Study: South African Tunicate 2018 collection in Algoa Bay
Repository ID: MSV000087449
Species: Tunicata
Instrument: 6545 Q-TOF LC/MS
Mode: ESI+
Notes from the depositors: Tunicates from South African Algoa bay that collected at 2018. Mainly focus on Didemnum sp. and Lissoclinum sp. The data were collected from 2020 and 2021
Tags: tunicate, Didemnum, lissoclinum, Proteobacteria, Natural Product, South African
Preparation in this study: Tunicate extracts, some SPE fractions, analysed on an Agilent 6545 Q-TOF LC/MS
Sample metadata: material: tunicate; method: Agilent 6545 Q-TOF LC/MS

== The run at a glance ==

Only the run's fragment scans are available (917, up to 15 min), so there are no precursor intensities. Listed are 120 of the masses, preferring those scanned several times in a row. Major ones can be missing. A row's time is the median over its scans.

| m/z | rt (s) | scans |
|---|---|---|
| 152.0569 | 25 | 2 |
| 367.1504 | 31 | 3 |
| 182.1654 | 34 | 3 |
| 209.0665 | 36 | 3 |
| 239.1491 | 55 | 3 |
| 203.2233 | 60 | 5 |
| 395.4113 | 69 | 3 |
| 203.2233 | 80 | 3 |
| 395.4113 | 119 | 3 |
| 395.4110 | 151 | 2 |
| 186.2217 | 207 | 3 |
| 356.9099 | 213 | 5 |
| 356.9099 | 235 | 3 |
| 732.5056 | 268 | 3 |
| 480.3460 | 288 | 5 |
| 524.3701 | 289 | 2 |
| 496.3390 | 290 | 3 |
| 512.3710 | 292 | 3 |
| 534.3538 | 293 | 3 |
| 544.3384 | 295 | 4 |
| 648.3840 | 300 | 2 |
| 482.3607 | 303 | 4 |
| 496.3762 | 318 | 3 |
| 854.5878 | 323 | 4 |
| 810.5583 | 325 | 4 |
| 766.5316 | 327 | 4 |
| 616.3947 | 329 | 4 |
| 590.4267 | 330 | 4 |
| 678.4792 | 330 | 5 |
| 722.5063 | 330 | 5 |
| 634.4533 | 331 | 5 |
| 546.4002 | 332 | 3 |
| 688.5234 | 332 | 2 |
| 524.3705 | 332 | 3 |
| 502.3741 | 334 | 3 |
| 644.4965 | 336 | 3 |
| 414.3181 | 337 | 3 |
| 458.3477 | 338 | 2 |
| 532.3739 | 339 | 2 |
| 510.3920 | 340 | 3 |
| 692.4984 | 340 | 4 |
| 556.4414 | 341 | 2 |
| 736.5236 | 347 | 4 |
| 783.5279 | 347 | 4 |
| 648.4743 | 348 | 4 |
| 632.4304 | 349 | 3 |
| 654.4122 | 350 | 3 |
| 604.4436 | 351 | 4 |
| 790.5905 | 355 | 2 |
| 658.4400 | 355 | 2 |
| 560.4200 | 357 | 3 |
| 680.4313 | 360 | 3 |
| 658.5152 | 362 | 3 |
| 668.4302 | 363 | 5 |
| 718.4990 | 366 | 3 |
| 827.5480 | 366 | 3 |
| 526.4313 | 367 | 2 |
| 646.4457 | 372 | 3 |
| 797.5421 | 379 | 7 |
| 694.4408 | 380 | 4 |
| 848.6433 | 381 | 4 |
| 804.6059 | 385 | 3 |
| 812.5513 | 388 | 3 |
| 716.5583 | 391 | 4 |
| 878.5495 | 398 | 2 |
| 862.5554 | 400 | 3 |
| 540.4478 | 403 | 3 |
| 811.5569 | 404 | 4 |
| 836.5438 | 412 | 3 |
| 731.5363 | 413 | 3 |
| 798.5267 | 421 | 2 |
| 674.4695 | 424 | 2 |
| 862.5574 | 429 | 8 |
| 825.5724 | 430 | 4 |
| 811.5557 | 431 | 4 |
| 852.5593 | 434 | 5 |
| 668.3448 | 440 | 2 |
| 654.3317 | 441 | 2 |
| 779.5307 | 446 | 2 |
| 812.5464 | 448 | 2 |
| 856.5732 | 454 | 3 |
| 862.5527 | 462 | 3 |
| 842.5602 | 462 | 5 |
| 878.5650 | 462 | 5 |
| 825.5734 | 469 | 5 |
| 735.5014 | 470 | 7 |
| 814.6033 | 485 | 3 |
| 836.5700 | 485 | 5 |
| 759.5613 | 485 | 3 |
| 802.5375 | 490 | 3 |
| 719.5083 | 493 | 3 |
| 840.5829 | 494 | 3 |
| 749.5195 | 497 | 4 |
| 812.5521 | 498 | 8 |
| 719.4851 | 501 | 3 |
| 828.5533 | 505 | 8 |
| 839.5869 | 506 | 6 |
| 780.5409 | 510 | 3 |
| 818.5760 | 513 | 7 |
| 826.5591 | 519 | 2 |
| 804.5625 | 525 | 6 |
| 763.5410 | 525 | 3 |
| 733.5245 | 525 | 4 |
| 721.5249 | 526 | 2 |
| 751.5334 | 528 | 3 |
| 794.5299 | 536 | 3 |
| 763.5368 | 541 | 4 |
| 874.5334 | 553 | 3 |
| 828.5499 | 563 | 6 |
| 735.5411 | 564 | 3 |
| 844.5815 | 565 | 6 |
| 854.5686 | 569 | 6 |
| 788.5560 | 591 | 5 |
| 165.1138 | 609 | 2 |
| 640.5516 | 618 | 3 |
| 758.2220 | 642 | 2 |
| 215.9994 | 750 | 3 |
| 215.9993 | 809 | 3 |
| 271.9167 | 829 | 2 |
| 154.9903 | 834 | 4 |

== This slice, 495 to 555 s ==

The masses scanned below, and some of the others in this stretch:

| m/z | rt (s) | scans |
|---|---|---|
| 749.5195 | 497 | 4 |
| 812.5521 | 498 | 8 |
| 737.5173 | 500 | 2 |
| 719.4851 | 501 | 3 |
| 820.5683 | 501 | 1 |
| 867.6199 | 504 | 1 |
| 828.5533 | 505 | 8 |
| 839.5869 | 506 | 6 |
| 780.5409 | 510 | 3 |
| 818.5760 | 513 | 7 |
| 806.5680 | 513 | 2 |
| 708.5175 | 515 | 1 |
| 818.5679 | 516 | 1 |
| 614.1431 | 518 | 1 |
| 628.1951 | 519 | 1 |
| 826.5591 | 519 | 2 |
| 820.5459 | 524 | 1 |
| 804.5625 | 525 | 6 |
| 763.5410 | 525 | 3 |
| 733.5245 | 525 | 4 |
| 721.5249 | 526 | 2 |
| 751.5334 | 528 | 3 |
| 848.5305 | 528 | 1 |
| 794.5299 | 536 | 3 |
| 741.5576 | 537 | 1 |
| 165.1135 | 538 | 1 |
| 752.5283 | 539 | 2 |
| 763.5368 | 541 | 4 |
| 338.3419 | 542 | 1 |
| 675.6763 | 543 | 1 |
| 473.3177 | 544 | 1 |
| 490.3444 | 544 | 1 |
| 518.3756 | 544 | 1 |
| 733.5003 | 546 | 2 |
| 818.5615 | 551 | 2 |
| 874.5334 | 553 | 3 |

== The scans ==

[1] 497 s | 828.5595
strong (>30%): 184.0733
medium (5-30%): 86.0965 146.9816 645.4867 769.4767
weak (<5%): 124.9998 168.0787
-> Probably PC 40:9, C48H78NO8P, as [M+H]+.
Fragment ions: m/z 86.0965 C5H12N+ | m/z 124.9998 C2H6O4P+ | m/z 168.0787 C5H15NO3P+ | m/z 769.4767 C45H70O8P+

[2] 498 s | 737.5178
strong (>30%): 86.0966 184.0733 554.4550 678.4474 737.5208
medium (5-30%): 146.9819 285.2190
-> Likely formula C39H75N2O7P ([M+Na]+, ion C39H75N2NaO7P+). Class: Sphingolipids.
Fragment ions: m/z 86.0966 C5H12N+ | m/z 146.9819 C2H5NaO4P+ | m/z 285.2190 C18H30NaO+ | m/z 678.4474 C36H66NNaO7P+ | m/z 737.5208 precursor

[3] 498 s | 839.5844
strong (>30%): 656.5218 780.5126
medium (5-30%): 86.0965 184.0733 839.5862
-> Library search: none. No confident formula. Precursor loses C3H9N to 780.5126. Low-mass fragments fit 86.0965 C5H12N+.

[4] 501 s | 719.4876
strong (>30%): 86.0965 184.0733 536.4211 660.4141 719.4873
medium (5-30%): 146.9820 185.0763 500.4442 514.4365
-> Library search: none. No confident formula. Precursor loses C3H9N to 660.4141. Low-mass fragments fit 86.0965 C5H12N+.

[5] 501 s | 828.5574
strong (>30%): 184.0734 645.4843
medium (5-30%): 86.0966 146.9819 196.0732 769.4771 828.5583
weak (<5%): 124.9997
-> Best ion formula, uncertain: C46H80NNaO8P+. Class: Glycerophospholipids.
Fragment ions: m/z 86.0966 C5H12N+ | m/z 146.9819 C2H5NaO4P+ | m/z 769.4771 C43H71NaO8P+ | m/z 828.5583 precursor

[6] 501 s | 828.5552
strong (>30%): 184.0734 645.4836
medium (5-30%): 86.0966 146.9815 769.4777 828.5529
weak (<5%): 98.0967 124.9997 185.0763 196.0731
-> Best ion formula, uncertain: C46H80NNaO8P+. Class: Glycerophospholipids.
Fragment ions: m/z 86.0966 C5H12N+ | m/z 146.9815 C2H5NaO4P+ | m/z 769.4777 C43H71NaO8P+ | m/z 828.5529 precursor

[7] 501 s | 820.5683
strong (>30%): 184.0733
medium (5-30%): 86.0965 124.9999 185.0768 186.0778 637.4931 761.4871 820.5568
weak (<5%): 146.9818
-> Best ion formula, uncertain: C43H83NO11P+. Class: Glycerophospholipids.
Fragment ions: m/z 86.0965 C5H12N+ | m/z 124.9999 C2H6O4P+ | m/z 637.4931 C38H70O5P+

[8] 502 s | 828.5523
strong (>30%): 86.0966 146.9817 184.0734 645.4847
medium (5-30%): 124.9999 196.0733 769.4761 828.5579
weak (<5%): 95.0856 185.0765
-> Best ion formula, uncertain: C46H80NNaO8P+. Class: Glycerophospholipids.
Fragment ions: m/z 86.0966 C5H12N+ | m/z 146.9817 C2H5NaO4P+ | m/z 769.4761 C43H71NaO8P+ | m/z 828.5579 precursor

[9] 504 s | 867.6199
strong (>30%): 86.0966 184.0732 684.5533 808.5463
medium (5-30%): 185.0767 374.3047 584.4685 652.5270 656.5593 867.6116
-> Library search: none. No confident formula. Precursor loses C3H9N to 808.5463. Low-mass fragments fit 86.0966 C5H12N+.

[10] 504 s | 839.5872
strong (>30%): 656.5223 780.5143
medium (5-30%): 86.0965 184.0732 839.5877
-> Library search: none. No confident formula. Precursor loses C3H9N to 780.5143. Low-mass fragments fit 86.0965 C5H12N+.

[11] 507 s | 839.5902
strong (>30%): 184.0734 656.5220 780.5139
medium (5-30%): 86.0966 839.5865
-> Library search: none. No confident formula. Precursor loses C3H9N to 780.5139. Low-mass fragments fit 86.0966 C5H12N+.

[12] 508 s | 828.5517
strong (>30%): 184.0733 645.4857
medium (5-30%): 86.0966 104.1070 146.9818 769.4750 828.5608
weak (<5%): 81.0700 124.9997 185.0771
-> Best ion formula, uncertain: C46H80NNaO8P+. Class: Glycerophospholipids.
Fragment ions: m/z 86.0966 C5H12N+ | m/z 104.1070 C5H14NO+ | m/z 146.9818 C2H5NaO4P+ | m/z 769.4750 C43H71NaO8P+ | m/z 828.5608 precursor

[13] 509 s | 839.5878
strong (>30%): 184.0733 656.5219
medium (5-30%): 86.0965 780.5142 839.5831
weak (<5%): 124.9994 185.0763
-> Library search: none. No confident formula. Precursor loses C3H9N to 780.5142. Low-mass fragments fit 86.0965 C5H12N+.

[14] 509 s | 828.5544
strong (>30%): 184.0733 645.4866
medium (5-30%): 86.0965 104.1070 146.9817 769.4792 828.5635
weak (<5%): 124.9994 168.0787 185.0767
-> Best ion formula, uncertain: C46H80NNaO8P+. Class: Glycerophospholipids.
Fragment ions: m/z 86.0965 C5H12N+ | m/z 104.1070 C5H14NO+ | m/z 146.9817 C2H5NaO4P+ | m/z 769.4792 C43H71NaO8P+

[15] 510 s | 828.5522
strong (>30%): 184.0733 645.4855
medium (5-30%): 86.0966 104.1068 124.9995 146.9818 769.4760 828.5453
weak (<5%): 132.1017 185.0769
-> Best ion formula, uncertain: C46H80NNaO8P+. Class: Glycerophospholipids.
Fragment ions: m/z 86.0966 C5H12N+ | m/z 104.1068 C5H14NO+ | m/z 146.9818 C2H5NaO4P+ | m/z 769.4760 C43H71NaO8P+ | m/z 828.5453 precursor

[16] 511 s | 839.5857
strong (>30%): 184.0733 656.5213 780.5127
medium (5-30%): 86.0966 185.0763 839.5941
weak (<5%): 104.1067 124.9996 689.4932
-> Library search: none. No confident formula. Precursor loses C3H9N to 780.5127. Low-mass fragments fit 86.0966 C5H12N+.

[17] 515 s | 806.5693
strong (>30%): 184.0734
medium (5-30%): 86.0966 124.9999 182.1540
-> [M+H]+ of PC 38:6, C46H80NO8P (rule-based lipid annotation).
Fragment ions: m/z 86.0966 C5H12N+ | m/z 124.9999 C2H6O4P+ | m/z 182.1540 C11H20NO+

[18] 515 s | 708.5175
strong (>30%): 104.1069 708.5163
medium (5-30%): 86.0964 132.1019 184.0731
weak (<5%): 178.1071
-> Best ion formula, uncertain: C37H75NO9P+.
Structure candidates for C37H75NO9P [M]+, most likely first: CCCCCCCCCCCCCCCC(=O)OCC(COP(=O)(O)OCC[N+](C)(C)C)OC(=O)CCCCCCCCCCCOC, p=0.25 | none of these, p=0.75
Fragment ions: m/z 86.0964 C5H12N+ | m/z 104.1069 C5H14NO+ | m/z 132.1019 C6H14NO2+ | m/z 708.5163 precursor

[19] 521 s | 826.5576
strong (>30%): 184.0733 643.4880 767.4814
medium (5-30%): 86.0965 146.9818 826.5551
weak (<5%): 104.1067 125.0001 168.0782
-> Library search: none. No confident formula. Precursor loses C3H9N to 767.4814. Low-mass fragments fit 86.0965 C5H12N+.

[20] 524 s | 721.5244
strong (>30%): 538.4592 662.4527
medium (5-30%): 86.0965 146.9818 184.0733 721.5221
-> Likely formula C39H75N2O6P ([M+Na]+, ion C39H75N2NaO6P+). Class: Sphingolipids.
Fragment ions: m/z 86.0965 C5H12N+ | m/z 146.9818 C2H5NaO4P+ | m/z 662.4527 C36H66NNaO6P+ | m/z 721.5221 precursor

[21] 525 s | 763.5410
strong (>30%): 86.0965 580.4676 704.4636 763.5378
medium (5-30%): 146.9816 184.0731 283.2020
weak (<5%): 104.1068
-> The ion is C41H77N2NaO7P+. Class: Sphingolipids.
Fragment ions: m/z 86.0965 C5H12N+ | m/z 146.9816 C2H5NaO4P+ | m/z 704.4636 C38H68NNaO7P+ | m/z 763.5378 precursor

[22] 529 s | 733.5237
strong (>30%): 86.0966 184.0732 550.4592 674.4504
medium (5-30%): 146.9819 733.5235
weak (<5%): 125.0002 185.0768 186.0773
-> Lipid SM 35:4;O2 (C40H75N2O6P, [M+Na]+); chains and positions are not fixed.
Fragment ions: m/z 86.0966 C5H12N+ | m/z 146.9819 C2H5NaO4P+ | m/z 674.4504 C37H66NNaO6P+ | m/z 733.5235 precursor

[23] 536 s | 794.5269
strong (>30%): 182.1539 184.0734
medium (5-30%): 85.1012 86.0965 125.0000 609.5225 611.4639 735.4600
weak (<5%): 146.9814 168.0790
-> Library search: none. No confident formula. Low-mass fragments fit 86.0965 C5H12N+, 85.1012 C6H13+.

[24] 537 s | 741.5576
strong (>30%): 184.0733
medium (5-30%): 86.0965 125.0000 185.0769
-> Probably SM 36:4;O3, C41H77N2O7P, as [M+H]+. This ion alone may not settle the call.
Fragment ions: m/z 86.0965 C5H12N+ | m/z 125.0000 C2H6O4P+

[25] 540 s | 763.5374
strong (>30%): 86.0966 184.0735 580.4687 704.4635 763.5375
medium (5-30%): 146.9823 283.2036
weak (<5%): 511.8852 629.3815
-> Comes out with scan 24, and the two masses fit one molecule, C41H77N2O7P, as [M+H]+ there and [M+Na]+ here. Lipid SM 36:4;O3 (C41H77N2O7P, [M+Na]+); chains and positions are not fixed.
Fragment ions: m/z 86.0966 C5H12N+ | m/z 146.9823 C2H5NaO4P+ | m/z 704.4635 C38H68NNaO7P+ | m/z 763.5375 precursor

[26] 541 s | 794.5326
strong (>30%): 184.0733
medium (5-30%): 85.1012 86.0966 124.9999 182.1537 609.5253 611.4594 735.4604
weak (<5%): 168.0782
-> Probably PC 36:6;O, C44H76NO9P, as [M+H]+.
Fragment ions: m/z 85.1012 C6H13+ | m/z 86.0966 C5H12N+ | m/z 124.9999 C2H6O4P+ | m/z 182.1537 C11H20NO+ | m/z 609.5253 C41H69O3+ | m/z 611.4594 C39H64O3P+ | m/z 735.4604 C41H68O9P+

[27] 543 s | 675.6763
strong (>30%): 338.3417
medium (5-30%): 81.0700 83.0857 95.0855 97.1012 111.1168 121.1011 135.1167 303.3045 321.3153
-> The ion is C44H87N2O2+. Class: Fatty Acyls.
Fragment ions: m/z 81.0700 C6H9+ | m/z 83.0857 C6H11+ | m/z 95.0855 C7H11+ | m/z 97.1012 C7H13+ | m/z 111.1168 C8H15+ | m/z 121.1011 C9H13+ | m/z 135.1167 C10H15+ | m/z 303.3045 C22H39+ | m/z 321.3153 C22H41O+ | m/z 338.3417 C22H44NO+

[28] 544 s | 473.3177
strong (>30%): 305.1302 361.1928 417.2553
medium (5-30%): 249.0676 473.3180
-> Likely formula C29H45O3P ([M+H]+, ion C29H46O3P+). Class: Benzene and substituted derivatives.
Structure candidates for C29H45O3P [M+H]+, most likely first: CC(C)(C)c1ccc(OP(C)(=O)Oc2ccc(C(C)(C)C)cc2C(C)(C)C)c(C(C)(C)C)c1, p=0.25 | bis(2,4-ditert-butylphenyl) methyl phosphite, COP(Oc1ccc(C(C)(C)C)cc1C(C)(C)C)Oc1ccc(C(C)(C)C)cc1C(C)(C)C, p=0.14 | Cc1cc(C(C)(C)C)c(OP(O)Oc2ccc(C(C)(C)C)cc2C(C)(C)C)c(C(C)(C)C)c1, p=0.11 | none of these, p=0.50
Fragment ions: m/z 249.0676 C13H14O3P+ | m/z 305.1302 C17H22O3P+ | m/z 361.1928 C21H30O3P+ | m/z 417.2553 C25H38O3P+ | m/z 473.3180 precursor

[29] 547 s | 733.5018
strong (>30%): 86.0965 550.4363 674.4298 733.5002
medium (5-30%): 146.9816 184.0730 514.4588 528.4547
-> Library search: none. No confident formula. Precursor loses C3H9N to 674.4298. Low-mass fragments fit 86.0965 C5H12N+.

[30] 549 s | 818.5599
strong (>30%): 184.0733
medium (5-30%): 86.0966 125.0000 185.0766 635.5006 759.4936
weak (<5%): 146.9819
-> Best ion formula, uncertain: C45H80NNaO8P+. The selected precursor is its M+2 isotope peak.

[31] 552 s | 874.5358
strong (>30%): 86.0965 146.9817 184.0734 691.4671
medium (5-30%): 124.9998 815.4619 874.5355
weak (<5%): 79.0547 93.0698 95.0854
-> The ion is C50H78NNaO8P+. Class: Glycerophospholipids. A better scan would help confirm this.
Fragment ions: m/z 79.0547 C6H7+ | m/z 86.0965 C5H12N+ | m/z 146.9817 C2H5NaO4P+ | m/z 815.4619 C47H69NaO8P+ | m/z 874.5355 precursor

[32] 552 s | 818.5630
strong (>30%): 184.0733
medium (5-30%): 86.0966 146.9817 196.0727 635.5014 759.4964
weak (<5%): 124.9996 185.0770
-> The ion is C45H82NNaO8P+. Class: Glycerophospholipids.
Fragment ions: m/z 86.0966 C5H12N+ | m/z 146.9817 C2H5NaO4P+ | m/z 759.4964 C42H73NaO8P+

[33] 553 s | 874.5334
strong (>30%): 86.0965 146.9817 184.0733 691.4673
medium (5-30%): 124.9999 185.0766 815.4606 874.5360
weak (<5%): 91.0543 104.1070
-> The ion is C50H78NNaO8P+. Class: Glycerophospholipids. A better scan would help confirm this.
Fragment ions: m/z 86.0965 C5H12N+ | m/z 104.1070 C5H14NO+ | m/z 146.9817 C2H5NaO4P+ | m/z 815.4606 C47H69NaO8P+ | m/z 874.5360 precursor

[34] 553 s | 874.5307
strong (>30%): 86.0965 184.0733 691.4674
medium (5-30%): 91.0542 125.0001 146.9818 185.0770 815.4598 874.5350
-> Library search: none. No confident formula. Precursor loses C3H9N to 815.4598. Low-mass fragments fit 91.0542 C7H7+, 86.0965 C5H12N+.

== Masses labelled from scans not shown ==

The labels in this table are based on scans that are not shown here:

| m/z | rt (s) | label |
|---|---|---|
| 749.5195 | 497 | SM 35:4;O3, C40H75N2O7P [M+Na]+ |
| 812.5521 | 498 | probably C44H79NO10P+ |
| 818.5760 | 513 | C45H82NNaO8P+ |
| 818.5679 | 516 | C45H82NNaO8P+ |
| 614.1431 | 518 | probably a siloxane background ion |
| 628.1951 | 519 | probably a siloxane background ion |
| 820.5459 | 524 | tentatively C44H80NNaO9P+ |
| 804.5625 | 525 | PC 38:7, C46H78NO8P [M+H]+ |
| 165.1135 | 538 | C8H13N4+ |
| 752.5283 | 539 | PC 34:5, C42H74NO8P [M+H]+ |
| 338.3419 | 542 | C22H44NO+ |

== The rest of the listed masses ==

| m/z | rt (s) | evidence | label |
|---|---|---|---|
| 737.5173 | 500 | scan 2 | probably C39H75N2O7P [M+Na]+ |
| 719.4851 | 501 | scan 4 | not assigned |
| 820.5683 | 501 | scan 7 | tentatively C43H83NO11P+ |
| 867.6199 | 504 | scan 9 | not assigned |
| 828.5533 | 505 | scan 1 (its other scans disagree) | likely PC 40:9, C48H78NO8P [M+H]+ |
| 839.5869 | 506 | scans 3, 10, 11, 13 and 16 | not assigned |
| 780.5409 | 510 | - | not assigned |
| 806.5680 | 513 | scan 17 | PC 38:6, C46H80NO8P [M+H]+ |
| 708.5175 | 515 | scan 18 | tentatively C37H75NO9P+ |
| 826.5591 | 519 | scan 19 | not assigned |
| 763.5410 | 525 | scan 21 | C41H77N2NaO7P+ |
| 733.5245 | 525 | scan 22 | SM 35:4;O2, C40H75N2O6P [M+Na]+ |
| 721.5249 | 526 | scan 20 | probably C39H75N2O6P [M+Na]+ |
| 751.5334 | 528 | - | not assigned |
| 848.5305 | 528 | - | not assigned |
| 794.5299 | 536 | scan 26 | likely PC 36:6;O, C44H76NO9P [M+H]+ |
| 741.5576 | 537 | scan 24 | likely SM 36:4;O3, C41H77N2O7P [M+H]+ |
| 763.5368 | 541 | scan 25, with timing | probably [M+Na]+ of the molecule that gives 741.5576 (likely SM 36:4;O3) |
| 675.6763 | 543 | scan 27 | C44H87N2O2+ |
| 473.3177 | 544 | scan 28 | probably C29H45O3P [M+H]+ |
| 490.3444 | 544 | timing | probably [M+NH4]+ of the molecule that gives 473.3177 (C29H45O3P) |
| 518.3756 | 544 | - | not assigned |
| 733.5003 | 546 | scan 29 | not assigned |
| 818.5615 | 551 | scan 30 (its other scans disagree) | perhaps an isotope peak of C45H80NNaO8P+ |
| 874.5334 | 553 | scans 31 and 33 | probably C50H78NNaO8P+ |

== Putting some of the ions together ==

- At 537 s, 2 masses probably come from one molecule, likely SM 36:4;O3 (C41H77N2O7P): 741.5576 [M+H]+ and 763.5368 [M+Na]+.
- At 544 s, 2 masses probably come from one molecule, C29H45O3P: 473.3177 [M+H]+ and 490.3444 [M+NH4]+.